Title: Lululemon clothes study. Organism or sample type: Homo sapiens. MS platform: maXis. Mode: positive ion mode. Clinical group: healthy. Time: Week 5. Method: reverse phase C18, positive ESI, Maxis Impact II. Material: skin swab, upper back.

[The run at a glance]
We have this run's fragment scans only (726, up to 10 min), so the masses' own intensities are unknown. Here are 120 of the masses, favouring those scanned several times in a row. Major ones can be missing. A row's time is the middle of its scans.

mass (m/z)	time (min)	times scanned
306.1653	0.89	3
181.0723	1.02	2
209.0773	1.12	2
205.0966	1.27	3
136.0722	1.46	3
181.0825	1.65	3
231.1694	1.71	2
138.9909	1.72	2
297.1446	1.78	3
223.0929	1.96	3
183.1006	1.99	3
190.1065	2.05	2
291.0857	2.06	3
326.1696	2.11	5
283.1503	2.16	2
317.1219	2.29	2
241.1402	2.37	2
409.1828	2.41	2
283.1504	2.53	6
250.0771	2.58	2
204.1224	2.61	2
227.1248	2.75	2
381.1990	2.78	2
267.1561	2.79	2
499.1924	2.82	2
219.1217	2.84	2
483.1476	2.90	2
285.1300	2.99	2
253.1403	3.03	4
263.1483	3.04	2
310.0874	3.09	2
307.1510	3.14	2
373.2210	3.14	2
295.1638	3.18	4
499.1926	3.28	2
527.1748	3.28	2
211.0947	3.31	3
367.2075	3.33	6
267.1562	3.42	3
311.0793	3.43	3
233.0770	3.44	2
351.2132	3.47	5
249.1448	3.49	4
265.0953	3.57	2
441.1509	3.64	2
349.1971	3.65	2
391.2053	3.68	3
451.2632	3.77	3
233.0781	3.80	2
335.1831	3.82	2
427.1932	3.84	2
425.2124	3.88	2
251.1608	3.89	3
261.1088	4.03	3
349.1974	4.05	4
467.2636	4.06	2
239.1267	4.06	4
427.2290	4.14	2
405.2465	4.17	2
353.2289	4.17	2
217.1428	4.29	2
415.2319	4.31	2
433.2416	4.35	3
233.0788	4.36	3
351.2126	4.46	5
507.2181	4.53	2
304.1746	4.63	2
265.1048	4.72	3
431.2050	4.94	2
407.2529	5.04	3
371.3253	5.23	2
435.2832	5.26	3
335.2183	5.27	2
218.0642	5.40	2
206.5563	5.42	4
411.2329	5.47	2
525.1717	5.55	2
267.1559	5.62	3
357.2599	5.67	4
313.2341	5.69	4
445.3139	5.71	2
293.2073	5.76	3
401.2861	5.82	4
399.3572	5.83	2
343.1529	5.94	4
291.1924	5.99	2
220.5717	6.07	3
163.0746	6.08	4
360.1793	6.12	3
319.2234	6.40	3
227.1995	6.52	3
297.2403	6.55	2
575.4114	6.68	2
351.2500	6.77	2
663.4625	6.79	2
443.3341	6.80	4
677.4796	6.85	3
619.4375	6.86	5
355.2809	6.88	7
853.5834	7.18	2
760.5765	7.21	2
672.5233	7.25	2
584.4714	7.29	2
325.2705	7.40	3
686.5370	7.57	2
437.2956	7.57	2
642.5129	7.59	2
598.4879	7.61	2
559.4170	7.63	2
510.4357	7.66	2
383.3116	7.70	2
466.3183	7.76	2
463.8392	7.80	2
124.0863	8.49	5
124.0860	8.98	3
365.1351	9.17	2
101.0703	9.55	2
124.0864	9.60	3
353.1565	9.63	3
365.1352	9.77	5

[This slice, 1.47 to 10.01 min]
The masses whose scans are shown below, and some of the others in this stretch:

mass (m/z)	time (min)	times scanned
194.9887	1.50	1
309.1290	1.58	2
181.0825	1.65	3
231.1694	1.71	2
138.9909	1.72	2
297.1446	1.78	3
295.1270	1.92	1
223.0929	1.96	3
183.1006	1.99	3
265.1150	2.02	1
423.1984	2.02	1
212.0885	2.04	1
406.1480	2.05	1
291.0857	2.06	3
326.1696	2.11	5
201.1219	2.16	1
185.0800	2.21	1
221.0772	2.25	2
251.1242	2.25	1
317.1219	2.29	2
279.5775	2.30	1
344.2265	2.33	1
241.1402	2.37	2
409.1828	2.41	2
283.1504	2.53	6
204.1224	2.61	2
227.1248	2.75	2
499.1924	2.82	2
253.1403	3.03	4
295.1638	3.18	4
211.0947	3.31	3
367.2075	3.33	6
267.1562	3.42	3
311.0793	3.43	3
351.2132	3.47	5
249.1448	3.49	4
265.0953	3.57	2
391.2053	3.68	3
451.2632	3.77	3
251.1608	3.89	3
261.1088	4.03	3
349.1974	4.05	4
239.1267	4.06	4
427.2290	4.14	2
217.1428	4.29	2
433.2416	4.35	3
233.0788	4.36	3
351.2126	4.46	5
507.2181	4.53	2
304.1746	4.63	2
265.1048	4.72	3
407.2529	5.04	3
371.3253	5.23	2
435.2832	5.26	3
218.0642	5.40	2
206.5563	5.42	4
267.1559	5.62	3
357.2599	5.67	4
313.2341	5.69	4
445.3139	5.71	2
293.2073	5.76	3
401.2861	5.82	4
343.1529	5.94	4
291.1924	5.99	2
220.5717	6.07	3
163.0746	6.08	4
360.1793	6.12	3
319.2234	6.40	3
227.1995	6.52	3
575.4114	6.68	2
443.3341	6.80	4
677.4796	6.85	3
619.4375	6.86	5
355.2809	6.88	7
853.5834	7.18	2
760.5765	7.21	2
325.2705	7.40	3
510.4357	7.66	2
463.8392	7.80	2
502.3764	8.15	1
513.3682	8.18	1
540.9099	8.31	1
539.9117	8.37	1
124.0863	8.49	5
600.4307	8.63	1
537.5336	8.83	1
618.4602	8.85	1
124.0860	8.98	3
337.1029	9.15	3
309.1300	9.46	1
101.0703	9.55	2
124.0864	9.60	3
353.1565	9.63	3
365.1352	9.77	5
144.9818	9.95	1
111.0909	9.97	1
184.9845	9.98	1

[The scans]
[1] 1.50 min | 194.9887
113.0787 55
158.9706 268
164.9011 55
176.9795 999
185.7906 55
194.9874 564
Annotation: Candidate ion formulas, none certain: C6H4NaO6+, score 0.49. Neutral losses: H2O to 176.9795.

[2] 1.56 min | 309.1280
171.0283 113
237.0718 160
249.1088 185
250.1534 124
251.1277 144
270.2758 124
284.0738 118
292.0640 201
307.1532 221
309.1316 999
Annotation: Ion formula probably C14H22NaO6+. Another ion of the same compound would help confirm this.

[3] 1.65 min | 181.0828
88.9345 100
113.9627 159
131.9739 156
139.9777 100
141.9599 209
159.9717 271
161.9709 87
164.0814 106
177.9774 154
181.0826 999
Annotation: Reads as inorganic or metal-containing ion. This scan alone may not settle the call.

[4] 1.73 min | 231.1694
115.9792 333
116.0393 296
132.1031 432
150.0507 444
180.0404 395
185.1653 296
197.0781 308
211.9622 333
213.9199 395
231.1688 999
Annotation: Ion formula probably C11H23N2O3+. This scan alone may not settle the call. Some main peaks are unassigned, so the spectrum may be mixed.

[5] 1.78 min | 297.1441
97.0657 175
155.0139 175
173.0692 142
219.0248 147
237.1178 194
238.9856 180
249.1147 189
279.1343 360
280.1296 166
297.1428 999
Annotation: Ion formula probably C12H22N2NaO5+. This scan alone may not settle the call.

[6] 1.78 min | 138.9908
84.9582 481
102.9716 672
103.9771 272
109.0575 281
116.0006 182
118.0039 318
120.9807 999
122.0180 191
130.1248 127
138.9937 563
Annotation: Reads as inorganic or metal-containing ion.

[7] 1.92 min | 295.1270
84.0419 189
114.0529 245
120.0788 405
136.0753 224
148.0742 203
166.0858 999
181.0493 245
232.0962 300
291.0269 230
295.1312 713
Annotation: Tentatively Glutamylphenylalanine, NC(CCC(=O)NC(Cc1ccccc1)C(=O)O)C(=O)O or a related isomer (C14H18N2O5, [M+H]+). Class: Carboxylic acids and derivatives.
Candidates for C14H18N2O5 [M+H]+, with the chance of each:
Glutamylphenylalanine, NC(CCC(=O)NC(Cc1ccccc1)C(=O)O)C(=O)O: 0.43
4-amino-4-[(1-carboxy-2-phenylethyl)carbamoyl]butanoic acid, NC(CCC(=O)O)C(=O)NC(Cc1ccccc1)C(=O)O: 0.05
not listed: 0.52
Peaks:
136.0753: C8H10NO+
148.0742: C9H10NO+
166.0858: C9H12NO2+
181.0493: C9H9O4+
232.0962: C13H14NO3+
295.1312: C14H19N2O5+ (precursor)

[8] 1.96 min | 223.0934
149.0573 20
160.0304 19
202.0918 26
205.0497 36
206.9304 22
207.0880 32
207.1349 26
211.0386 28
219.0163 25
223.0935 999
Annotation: Ion formula probably C10H16NaO4+. This scan alone may not settle the call.

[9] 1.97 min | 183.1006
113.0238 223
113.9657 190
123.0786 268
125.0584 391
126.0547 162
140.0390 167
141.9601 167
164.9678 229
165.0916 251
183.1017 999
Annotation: Ion formula probably C10H15O3+.

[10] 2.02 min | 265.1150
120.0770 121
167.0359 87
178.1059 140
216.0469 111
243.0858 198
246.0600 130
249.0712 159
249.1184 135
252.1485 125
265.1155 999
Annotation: Ion formula probably C13H17N2O4+. This scan alone may not settle the call.

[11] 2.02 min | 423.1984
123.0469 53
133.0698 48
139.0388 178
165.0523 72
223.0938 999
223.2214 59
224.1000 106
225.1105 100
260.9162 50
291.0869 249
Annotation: Ion formula probably C20H32NaO8+.
Peaks:
139.0388: C7H7O3+
165.0523: C7H10NaO3+
223.0938: C10H16NaO4+
291.0869: C13H16NaO6+

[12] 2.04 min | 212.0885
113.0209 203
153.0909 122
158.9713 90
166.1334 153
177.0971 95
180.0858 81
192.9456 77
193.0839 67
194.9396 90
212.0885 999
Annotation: Ion formula C8H15NNaO4+; adduct and structure open. Another ion of the same compound would help confirm this.

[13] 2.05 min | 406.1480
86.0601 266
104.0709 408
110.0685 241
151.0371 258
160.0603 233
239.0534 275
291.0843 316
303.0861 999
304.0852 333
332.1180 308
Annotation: Fragments with one fitting formula: 104.0709 C4H10NO2+, 86.0601 C4H8NO+.

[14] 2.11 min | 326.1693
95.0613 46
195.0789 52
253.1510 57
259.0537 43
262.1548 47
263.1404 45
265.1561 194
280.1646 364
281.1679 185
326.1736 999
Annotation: Ion C15H24N3O5+, likely [M+H]+ of C15H23N3O5; structure open. Class: Carboxylic acids and derivatives. This scan alone may not settle the call.
Candidates for C15H23N3O5 [M+H]+, with the chance of each:
O=C(O)CCCCCCCC(=O)NC(Cc1cnc[nH]1)C(=O)O (in silico): 0.14
not listed: 0.86
Peaks:
95.0613: C5H7N2+
262.1548: C14H20N3O2+
263.1404: C14H19N2O3+
265.1561: C14H21N2O3+
280.1646: C14H22N3O3+
326.1736: C15H24N3O5+ (precursor)

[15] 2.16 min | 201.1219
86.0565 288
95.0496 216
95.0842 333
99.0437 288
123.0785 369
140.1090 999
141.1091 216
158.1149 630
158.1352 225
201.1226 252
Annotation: Ion formula probably C9H17N2O3+. This scan alone may not settle the call. Some main peaks are unassigned, so the spectrum may be mixed.

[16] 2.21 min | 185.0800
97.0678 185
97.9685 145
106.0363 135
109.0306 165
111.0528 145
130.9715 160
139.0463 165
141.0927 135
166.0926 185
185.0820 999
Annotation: Ion formula C9H13O4+; adduct and structure open. This scan alone may not settle the call. Some main peaks are unassigned, so the spectrum may be mixed.

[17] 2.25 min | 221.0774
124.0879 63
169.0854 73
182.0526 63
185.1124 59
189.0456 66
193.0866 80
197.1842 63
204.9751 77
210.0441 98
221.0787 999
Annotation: Ion formula C10H14NaO4+; adduct and structure open. Another ion of the same compound would help confirm this.

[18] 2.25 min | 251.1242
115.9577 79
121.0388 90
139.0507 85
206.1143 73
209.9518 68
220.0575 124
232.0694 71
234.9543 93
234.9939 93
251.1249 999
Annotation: Ion formula probably C12H20NaO4+. This scan alone may not settle the call.

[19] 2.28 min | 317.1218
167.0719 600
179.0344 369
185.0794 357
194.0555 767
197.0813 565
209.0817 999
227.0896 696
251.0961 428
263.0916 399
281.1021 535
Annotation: Ion formula probably C14H21O8+.
Peaks:
167.0719: C9H11O3+
185.0794: C9H13O4+
197.0813: C10H13O4+
209.0817: C11H13O4+
227.0896: C11H15O5+
263.0916: C14H15O5+
281.1021: C14H17O6+

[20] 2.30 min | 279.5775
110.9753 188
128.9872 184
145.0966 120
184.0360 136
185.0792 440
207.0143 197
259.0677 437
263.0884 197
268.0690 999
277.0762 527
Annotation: Not annotated.

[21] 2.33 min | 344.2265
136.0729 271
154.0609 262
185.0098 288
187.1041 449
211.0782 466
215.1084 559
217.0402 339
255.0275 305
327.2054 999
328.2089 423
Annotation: Ion formula C14H34NO8+; adduct and structure open. This scan alone may not settle the call. Some main peaks are unassigned, so the spectrum may be mixed.

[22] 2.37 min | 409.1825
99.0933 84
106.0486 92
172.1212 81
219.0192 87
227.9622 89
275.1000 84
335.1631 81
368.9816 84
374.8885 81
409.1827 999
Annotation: Ion formula probably C19H30NaO8+. Another ion of the same compound would help confirm this.

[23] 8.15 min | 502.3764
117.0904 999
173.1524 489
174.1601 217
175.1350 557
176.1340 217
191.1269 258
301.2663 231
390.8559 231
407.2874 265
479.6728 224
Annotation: Fragments with one fitting formula: 174.1601 C8H20N3O+.

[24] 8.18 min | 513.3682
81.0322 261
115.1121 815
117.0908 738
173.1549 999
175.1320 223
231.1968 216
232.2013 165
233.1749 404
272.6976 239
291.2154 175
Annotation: Candidate ion formulas, none certain: C31H49N2O4+, score 0.25.

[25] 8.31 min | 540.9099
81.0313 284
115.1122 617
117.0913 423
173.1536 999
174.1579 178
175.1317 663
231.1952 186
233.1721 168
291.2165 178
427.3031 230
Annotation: Unassigned.

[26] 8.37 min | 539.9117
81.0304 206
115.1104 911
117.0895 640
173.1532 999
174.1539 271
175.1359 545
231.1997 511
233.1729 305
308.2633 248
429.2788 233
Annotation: No confident match or formula.

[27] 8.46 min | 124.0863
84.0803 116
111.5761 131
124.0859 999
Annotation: Ion formula C6H10N3+; adduct and structure open. This scan alone may not settle the call.

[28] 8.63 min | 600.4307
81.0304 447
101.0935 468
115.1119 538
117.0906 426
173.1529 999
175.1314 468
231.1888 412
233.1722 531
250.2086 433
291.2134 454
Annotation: Unassigned.

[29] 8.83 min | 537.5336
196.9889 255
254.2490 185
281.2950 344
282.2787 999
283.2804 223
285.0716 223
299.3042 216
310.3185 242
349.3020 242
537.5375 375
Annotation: Ion formula C34H69N2O2+; adduct and structure open. This scan alone may not settle the call.

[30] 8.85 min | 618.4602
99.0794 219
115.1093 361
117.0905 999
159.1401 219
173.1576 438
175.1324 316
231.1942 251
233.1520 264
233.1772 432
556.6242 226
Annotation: Not annotated.

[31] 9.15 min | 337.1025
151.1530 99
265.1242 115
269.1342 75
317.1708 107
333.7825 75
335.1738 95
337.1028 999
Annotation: Ion formula probably C18H18NaO5+. Another ion of the same compound would help confirm this.

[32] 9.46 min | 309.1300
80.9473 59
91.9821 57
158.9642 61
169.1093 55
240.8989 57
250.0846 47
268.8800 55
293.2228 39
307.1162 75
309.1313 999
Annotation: Ion formula probably C14H22NaO6+. Another ion of the same compound would help confirm this.

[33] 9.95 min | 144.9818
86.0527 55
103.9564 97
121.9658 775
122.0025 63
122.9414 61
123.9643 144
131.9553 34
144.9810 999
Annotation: Reads as inorganic or metal-containing ion.

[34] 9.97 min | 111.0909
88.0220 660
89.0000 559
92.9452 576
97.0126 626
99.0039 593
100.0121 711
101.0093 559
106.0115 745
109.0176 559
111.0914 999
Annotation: Ion formula probably C6H11N2+. This scan alone may not settle the call. Some main peaks are unassigned, so the spectrum may be mixed.

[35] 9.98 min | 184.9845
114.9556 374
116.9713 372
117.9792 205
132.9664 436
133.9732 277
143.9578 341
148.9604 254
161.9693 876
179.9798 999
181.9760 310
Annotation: Reads as inorganic or metal-containing ion.

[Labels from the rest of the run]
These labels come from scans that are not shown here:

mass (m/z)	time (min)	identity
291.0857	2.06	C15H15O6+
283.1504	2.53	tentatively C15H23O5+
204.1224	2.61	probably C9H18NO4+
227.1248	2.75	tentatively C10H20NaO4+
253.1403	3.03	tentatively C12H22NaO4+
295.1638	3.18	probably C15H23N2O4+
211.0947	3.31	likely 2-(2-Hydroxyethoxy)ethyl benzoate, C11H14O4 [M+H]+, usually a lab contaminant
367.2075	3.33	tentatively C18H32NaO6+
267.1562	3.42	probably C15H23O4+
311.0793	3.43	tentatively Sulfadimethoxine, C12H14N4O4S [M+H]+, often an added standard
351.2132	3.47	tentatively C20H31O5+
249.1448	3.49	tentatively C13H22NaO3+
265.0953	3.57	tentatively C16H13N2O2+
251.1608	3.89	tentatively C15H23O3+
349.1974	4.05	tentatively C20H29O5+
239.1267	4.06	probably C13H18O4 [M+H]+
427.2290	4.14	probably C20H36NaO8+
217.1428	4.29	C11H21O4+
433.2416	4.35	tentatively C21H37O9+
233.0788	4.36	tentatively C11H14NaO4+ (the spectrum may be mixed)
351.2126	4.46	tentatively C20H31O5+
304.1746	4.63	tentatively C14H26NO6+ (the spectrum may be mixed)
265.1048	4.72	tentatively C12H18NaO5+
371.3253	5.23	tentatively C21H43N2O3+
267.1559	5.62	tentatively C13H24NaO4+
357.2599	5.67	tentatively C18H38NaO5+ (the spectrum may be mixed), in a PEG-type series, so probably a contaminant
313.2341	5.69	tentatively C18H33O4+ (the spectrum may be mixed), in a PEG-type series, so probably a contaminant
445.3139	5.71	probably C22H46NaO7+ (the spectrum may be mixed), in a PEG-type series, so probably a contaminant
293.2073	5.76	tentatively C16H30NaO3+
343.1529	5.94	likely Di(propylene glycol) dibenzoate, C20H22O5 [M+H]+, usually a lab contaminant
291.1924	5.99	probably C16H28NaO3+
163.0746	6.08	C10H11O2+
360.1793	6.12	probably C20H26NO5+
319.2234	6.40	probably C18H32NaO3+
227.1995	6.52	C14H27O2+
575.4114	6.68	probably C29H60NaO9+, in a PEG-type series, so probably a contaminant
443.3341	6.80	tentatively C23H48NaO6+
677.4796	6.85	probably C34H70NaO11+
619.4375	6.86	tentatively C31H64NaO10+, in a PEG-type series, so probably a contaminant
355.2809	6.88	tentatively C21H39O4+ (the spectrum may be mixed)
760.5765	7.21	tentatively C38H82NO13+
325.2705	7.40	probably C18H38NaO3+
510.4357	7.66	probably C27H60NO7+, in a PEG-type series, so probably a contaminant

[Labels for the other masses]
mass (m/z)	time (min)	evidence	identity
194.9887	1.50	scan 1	unassigned
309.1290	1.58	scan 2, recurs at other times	tentatively C14H22NaO6+ (perhaps background, or a peak's tail)
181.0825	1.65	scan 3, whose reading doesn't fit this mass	unassigned
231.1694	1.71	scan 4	tentatively C11H23N2O3+ (the spectrum may be mixed)
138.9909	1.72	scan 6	probably an inorganic or metal-containing ion
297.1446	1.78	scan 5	tentatively C12H22N2NaO5+
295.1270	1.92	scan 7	tentatively Glutamylphenylalanine or an isomer, C14H18N2O5 [M+H]+
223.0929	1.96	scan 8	tentatively C10H16NaO4+
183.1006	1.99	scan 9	tentatively C10H15O3+
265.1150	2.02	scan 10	tentatively C13H17N2O4+
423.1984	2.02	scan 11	tentatively C20H32NaO8+
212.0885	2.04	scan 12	probably C8H15NNaO4+
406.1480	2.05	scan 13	unassigned
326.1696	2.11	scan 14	probably C15H23N3O5 [M+H]+
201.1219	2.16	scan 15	tentatively C9H17N2O3+ (the spectrum may be mixed)
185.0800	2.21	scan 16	probably C9H13O4+ (the spectrum may be mixed)
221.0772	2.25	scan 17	probably C10H14NaO4+
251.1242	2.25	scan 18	tentatively C12H20NaO4+
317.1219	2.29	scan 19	tentatively C14H21O8+
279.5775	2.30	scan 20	unassigned
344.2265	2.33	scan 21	probably C14H34NO8+ (the spectrum may be mixed)
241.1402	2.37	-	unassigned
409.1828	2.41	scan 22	tentatively C19H30NaO8+
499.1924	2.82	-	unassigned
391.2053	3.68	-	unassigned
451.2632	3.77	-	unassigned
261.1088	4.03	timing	probably [M+Na]+ of the molecule that gives 239.1267 (C13H18O4)
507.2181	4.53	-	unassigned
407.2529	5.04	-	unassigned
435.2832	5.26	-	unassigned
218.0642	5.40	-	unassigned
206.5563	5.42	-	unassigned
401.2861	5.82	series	likely an ethoxylated polymer, one of a series 44.026 Da apart in neutral mass
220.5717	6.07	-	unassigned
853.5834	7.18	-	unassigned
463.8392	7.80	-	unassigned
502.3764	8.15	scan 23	unassigned
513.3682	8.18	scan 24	unassigned
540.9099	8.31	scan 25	unassigned
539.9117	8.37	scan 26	unassigned
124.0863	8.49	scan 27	probably C6H10N3+
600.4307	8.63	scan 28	unassigned
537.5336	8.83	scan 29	probably C34H69N2O2+
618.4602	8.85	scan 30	unassigned
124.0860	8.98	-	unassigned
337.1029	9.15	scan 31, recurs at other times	tentatively C18H18NaO5+ (perhaps background, or a peak's tail)
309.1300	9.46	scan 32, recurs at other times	tentatively C14H22NaO6+ (perhaps background, or a peak's tail)
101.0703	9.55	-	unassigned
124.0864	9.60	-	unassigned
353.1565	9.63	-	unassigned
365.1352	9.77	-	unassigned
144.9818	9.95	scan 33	probably an inorganic or metal-containing ion
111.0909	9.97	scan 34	tentatively C6H11N2+ (the spectrum may be mixed)
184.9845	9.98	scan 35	probably an inorganic or metal-containing ion

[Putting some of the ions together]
- At 4.06 min, 2 masses probably come from one molecule, C13H18O4: 239.1267 [M+H]+ and 261.1088 [M+Na]+.